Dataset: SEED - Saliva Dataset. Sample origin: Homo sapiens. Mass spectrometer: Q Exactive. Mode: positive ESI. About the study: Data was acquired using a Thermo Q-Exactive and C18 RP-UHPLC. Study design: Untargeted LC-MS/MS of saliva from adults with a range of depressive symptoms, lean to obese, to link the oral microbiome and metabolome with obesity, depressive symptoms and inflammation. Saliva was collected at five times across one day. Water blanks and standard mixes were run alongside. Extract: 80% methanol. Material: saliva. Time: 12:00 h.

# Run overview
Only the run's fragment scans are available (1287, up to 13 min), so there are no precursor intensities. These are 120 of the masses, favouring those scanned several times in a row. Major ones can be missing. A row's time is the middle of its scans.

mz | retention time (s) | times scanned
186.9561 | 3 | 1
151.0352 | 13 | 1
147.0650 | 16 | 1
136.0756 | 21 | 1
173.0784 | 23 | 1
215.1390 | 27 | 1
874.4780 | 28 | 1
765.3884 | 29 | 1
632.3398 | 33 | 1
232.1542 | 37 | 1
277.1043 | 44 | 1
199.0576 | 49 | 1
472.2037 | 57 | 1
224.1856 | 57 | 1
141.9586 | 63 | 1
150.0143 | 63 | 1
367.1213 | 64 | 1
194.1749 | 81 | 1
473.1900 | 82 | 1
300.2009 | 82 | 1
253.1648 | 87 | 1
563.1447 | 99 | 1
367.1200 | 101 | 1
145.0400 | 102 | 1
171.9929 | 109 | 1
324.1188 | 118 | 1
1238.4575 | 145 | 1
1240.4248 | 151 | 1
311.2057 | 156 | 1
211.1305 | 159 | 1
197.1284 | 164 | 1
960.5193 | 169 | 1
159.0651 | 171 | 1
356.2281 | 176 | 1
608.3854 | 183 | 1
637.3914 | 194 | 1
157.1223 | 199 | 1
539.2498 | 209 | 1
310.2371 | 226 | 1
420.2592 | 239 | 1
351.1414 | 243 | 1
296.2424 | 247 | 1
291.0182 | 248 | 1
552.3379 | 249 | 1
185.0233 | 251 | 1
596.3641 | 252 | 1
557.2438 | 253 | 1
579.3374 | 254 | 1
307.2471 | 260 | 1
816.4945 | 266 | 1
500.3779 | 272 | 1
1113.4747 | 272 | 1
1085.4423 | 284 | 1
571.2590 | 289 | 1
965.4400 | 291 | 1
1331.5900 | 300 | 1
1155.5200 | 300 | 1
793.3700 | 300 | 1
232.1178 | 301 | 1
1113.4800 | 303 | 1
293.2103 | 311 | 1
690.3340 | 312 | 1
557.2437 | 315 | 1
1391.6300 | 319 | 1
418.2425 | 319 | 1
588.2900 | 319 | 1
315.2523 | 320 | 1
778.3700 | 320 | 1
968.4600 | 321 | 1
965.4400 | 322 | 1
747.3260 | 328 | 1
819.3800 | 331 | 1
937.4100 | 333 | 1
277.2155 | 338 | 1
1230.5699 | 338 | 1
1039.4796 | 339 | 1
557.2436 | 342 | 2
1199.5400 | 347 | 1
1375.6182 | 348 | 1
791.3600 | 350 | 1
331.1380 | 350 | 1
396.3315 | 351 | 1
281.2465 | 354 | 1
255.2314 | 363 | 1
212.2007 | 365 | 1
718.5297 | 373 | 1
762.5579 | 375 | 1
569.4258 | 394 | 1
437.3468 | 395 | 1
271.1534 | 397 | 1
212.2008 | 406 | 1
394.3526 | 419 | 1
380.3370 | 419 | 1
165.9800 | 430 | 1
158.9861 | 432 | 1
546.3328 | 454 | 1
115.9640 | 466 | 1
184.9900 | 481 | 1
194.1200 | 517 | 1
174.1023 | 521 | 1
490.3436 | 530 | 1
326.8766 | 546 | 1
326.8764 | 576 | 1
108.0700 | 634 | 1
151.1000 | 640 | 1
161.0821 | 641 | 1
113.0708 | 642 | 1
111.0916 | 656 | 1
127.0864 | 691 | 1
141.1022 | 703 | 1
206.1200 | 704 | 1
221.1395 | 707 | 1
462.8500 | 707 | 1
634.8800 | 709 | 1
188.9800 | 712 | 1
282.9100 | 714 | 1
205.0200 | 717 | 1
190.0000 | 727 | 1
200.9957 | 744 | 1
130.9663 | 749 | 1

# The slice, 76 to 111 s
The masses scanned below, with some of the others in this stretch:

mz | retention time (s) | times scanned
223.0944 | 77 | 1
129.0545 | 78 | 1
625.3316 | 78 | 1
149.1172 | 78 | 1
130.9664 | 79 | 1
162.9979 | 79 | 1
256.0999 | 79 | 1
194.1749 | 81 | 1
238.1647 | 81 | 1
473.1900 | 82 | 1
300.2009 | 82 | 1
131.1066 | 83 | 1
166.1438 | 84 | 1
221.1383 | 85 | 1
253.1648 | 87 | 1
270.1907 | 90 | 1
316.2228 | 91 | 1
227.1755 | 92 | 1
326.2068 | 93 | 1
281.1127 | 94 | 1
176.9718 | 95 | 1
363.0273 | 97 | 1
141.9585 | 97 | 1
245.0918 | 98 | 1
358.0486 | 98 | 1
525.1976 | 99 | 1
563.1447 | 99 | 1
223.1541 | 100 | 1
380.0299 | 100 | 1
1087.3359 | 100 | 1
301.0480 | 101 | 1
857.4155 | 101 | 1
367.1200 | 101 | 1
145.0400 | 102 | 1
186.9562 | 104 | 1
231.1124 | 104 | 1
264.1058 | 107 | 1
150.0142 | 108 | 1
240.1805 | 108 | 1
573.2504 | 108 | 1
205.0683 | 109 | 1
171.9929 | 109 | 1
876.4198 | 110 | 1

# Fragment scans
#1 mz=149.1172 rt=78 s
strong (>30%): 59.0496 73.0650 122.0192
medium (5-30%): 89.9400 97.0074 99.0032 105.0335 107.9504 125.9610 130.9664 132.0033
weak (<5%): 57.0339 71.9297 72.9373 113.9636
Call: Ion C7H17O3+, likely [M+H]+ of C7H16O3; structure open.

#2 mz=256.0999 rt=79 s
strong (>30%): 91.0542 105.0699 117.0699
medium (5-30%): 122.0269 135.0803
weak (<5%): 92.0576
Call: Ion C12H18NO3S+, likely [M+H]+ of C12H17NO3S; structure open.
Possible structures for C12H17NO3S [M+H]+ (probability): NC(CSC(CCO)c1ccccc1)C(=O)O (in silico), p=0.16; none of these, p=0.84

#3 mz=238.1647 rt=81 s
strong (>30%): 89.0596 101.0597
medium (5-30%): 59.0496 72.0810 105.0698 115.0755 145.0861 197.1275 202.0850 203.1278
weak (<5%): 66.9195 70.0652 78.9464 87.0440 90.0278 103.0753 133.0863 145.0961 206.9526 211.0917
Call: Assigned product ions: 203.1278 C10H19O4+, 145.0861 C7H13O3+, 115.0755 C6H11O2+, 105.0698 C8H9+, 101.0597 C5H9O2+, 89.0596 C4H9O2+. Ion C10H24NO5+, likely [M+NH4]+ of C10H20O5; structure open.

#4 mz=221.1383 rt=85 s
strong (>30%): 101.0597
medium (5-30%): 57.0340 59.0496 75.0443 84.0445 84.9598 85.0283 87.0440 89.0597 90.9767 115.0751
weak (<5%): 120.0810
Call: Elutes with scan 3, and together they fit one molecule, C10H20O5, as [M+NH4]+ there and [M+H]+ here. The ion is then C10H21O5+.
Possible structures for C10H20O5 [M+H]+ (probability): 2-[2-(2-methoxyethoxy)ethoxy]ethyl propanoate, CCC(=O)OCCOCCOCCOC, p=0.07; 1-[2-[2-(2-methoxyethoxy)ethoxy]ethoxy]propan-2-one, COCCOCCOCCOCC(C)=O (in silico), p=0.05; none of these, p=0.88

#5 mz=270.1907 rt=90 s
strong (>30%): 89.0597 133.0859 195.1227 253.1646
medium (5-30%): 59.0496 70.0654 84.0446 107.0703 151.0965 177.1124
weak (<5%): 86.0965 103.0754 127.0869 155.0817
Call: Ion C11H28NO6+, likely [M+NH4]+ of C11H24O6; structure open.
Possible structures for C11H24O6 [M+NH4]+ (probability): CC(CO)OCCOCCOCCOCCO (in silico), p=0.10; CC(O)COCCOCCOCCOCCO, p=0.10; 2,5,8,11,14-Pentaoxahexadecan-16-ol, COCCOCCOCCOCCOCCO, p=0.07; none of these, p=0.73

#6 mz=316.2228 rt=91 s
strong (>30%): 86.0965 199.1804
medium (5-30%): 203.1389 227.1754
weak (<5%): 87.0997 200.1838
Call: Ion C15H30N3O4+, likely [M+H]+ of C15H29N3O4; structure open.
Possible structures for C15H29N3O4 [M+H]+ (probability): Ile-Ile-Ala, CCC(C)C(N)C(=O)NC(C(=O)NC(C)C(=O)O)C(C)CC, p=0.09; Leu-Leu-Ala, CC(C)CC(N)C(=O)NC(CC(C)C)C(=O)NC(C)C(=O)O, p=0.06; Ile-Leu-Ala, CCC(C)C(N)C(=O)NC(CC(C)C)C(=O)NC(C)C(=O)O, p=0.06; Leu-Ile-Ala, CCC(C)C(NC(=O)C(N)CC(C)C)C(=O)NC(C)C(=O)O, p=0.05; none of these, p=0.74

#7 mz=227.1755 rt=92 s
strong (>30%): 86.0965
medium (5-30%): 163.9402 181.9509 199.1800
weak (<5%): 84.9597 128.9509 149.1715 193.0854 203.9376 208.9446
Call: The ion is C12H23N2O2+.
Possible structures (probability): Leucylleucine, CC(C)CC(N)C(=O)NC(CC(C)C)C(=O)O as [M+H-H2O]+, p=0.18; Cyclo(L-leucyl-leucyl), CC(C)CC1NC(=O)C(CC(C)C)NC1=O as [M+H]+, p=0.09; none of these, p=0.73

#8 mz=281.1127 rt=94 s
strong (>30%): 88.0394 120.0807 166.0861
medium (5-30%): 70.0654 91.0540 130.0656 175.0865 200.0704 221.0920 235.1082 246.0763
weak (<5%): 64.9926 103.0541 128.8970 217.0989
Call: C13H16N2O5, seen as [M+H]+. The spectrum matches Asp-Phe, NC(CC(=O)O)C(=O)NC(Cc1ccccc1)C(=O)O (MSI level 2).

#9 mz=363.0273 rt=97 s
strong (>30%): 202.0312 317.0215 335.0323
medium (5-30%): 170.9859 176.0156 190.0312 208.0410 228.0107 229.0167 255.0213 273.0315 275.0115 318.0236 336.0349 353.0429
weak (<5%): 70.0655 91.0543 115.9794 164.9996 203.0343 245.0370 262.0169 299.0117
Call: Ranked ion formulas (unconfirmed): C15H11N2O7S+ 0.84. Top candidate: [M+H]+ of C15H10N2O7S. Neutral losses: CO to 335.0323, CH2O2 to 317.0215.

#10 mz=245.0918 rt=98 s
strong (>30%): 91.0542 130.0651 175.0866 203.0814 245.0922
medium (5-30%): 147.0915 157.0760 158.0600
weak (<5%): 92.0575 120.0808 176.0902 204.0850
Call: The ion is C13H13N2O3+.

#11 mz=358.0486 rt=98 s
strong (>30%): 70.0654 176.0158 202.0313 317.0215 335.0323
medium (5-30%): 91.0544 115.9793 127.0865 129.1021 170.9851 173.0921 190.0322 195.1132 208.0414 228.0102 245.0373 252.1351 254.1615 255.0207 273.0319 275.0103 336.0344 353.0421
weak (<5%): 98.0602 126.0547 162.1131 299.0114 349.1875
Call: Low-mass fragments fit 91.0544 C7H7+, 70.0654 C4H8N+. Commonly read as 70.0654 (proline immonium), though other structures fit.

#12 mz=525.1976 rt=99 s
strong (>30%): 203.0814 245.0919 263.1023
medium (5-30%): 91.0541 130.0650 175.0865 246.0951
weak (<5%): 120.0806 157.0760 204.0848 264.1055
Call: The ion is C26H29N4O8+.

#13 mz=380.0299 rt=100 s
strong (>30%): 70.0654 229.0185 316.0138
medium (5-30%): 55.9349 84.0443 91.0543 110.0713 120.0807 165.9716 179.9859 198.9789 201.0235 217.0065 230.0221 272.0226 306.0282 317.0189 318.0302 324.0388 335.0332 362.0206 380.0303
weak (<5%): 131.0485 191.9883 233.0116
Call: Neutral losses: CH2O2 + H2O to 316.0138. Low-mass fragments fit 120.0807 C8H10N+, 91.0543 C7H7+, 84.0443 C4H6NO+, 70.0654 C4H8N+. Commonly read as 91.0543 (benzyl or tropylium), 70.0654 (proline immonium), though other structures fit.

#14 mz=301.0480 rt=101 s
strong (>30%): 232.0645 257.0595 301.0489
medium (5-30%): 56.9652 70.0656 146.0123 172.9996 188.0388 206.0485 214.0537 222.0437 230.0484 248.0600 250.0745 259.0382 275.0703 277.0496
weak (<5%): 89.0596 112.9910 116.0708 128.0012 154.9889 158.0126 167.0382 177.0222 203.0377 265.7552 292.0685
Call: Reads as calcium adduct ion (CaC13H13N2O4+).

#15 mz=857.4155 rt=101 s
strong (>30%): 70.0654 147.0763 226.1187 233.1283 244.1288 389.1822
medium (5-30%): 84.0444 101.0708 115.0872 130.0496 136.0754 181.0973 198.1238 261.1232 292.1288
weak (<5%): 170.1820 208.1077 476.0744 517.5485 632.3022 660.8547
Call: Low-mass fragments fit 147.0763 C5H11N2O3+, 130.0496 C5H8NO3+, 115.0872 C5H11N2O+, 101.0708 C4H9N2O+, 70.0654 C4H8N+. Commonly read as 70.0654 (proline immonium), though other structures fit.

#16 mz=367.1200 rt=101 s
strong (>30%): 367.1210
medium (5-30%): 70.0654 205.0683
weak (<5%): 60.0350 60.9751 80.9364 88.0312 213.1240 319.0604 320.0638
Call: Neutral losses: C6H10O5 to 205.0683. Low-mass fragments fit 70.0654 C4H8N+. Commonly read as 70.0654 (proline immonium), though other structures fit.

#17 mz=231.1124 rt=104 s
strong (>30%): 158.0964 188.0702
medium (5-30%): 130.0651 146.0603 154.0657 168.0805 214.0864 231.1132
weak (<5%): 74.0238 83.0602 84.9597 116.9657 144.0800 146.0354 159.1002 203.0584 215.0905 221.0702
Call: Losses: H3N (ammonia) to 214.0864. Putatively Tetrahydroharman-3-carboxylic acid (C13H14N2O2, [M+H]+): CC1NC(C(=O)O)Cc2c1[nH]c1ccccc21 Regioisomers cannot be ruled out by MS2.

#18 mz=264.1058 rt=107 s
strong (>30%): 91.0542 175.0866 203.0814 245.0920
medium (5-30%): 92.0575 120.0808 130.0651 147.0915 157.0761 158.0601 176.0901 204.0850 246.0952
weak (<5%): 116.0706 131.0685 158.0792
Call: Ion formula probably C13H15N2O4+. The selected precursor is its M+1 isotope peak.

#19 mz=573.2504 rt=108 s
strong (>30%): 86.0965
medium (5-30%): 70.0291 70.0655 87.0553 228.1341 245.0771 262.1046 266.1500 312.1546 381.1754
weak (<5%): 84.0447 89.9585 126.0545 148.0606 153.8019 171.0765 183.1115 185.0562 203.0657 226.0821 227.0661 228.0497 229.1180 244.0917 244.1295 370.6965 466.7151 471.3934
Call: Ion C23H37N6O11+, likely [M+H]+ of C23H36N6O11; structure open.

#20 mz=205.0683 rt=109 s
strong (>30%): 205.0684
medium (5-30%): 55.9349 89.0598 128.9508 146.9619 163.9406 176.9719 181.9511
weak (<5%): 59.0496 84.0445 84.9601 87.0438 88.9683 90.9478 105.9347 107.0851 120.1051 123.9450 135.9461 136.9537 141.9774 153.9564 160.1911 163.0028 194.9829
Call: Likely inorganic or metal-containing ion.

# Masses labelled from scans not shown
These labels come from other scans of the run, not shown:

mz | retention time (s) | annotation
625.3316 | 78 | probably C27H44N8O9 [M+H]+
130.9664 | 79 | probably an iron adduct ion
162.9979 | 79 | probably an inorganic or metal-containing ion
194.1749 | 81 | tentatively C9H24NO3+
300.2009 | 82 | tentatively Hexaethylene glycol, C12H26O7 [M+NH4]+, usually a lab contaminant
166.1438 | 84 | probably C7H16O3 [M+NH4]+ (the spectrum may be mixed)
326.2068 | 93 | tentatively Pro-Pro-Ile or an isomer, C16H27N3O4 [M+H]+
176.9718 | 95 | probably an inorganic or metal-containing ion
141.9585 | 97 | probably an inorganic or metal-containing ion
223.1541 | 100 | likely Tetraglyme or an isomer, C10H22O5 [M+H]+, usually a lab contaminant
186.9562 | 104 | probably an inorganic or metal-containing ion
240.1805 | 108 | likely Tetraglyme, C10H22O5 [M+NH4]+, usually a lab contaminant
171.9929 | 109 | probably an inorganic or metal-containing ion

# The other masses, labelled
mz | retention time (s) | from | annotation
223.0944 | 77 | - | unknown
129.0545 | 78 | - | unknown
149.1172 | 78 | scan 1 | probably C7H16O3 [M+H]+
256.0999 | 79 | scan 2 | probably C12H17NO3S [M+H]+
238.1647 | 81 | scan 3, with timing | probably [M+NH4]+ of the molecule that gives 221.1383 (C10H20O5)
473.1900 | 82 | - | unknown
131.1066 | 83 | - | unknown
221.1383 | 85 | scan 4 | probably C10H20O5 [M+H]+
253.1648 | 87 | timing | probably [M+H]+ of the molecule that gives 270.1907 (C11H24O6)
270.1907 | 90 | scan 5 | probably C11H24O6 [M+NH4]+
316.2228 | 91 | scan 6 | probably C15H29N3O4 [M+H]+
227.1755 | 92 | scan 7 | C12H23N2O2+
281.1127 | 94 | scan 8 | putatively Asp-Phe, C13H16N2O5 [M+H]+
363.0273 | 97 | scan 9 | unknown
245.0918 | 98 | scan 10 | C13H13N2O3+
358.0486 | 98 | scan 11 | unknown
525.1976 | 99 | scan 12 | C26H29N4O8+
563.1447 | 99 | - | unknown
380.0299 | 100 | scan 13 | unknown
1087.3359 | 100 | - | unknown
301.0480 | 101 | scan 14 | probably a calcium adduct ion
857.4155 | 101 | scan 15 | unknown
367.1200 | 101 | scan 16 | unknown
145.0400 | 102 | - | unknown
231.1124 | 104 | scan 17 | putatively Tetrahydroharman-3-carboxylic acid, C13H14N2O2 [M+H]+
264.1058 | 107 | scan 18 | perhaps an isotope peak of C13H15N2O4+
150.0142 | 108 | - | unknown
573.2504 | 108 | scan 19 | probably C23H36N6O11 [M+H]+
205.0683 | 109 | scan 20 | probably an inorganic or metal-containing ion
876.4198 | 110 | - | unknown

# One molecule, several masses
- At 85 s, 2 masses probably come from one molecule, C10H20O5: 221.1383 [M+H]+ and 238.1647 [M+NH4]+.
- At 90 s, 2 masses probably come from one molecule, C11H24O6: 270.1907 [M+NH4]+ and 253.1648 [M+H]+.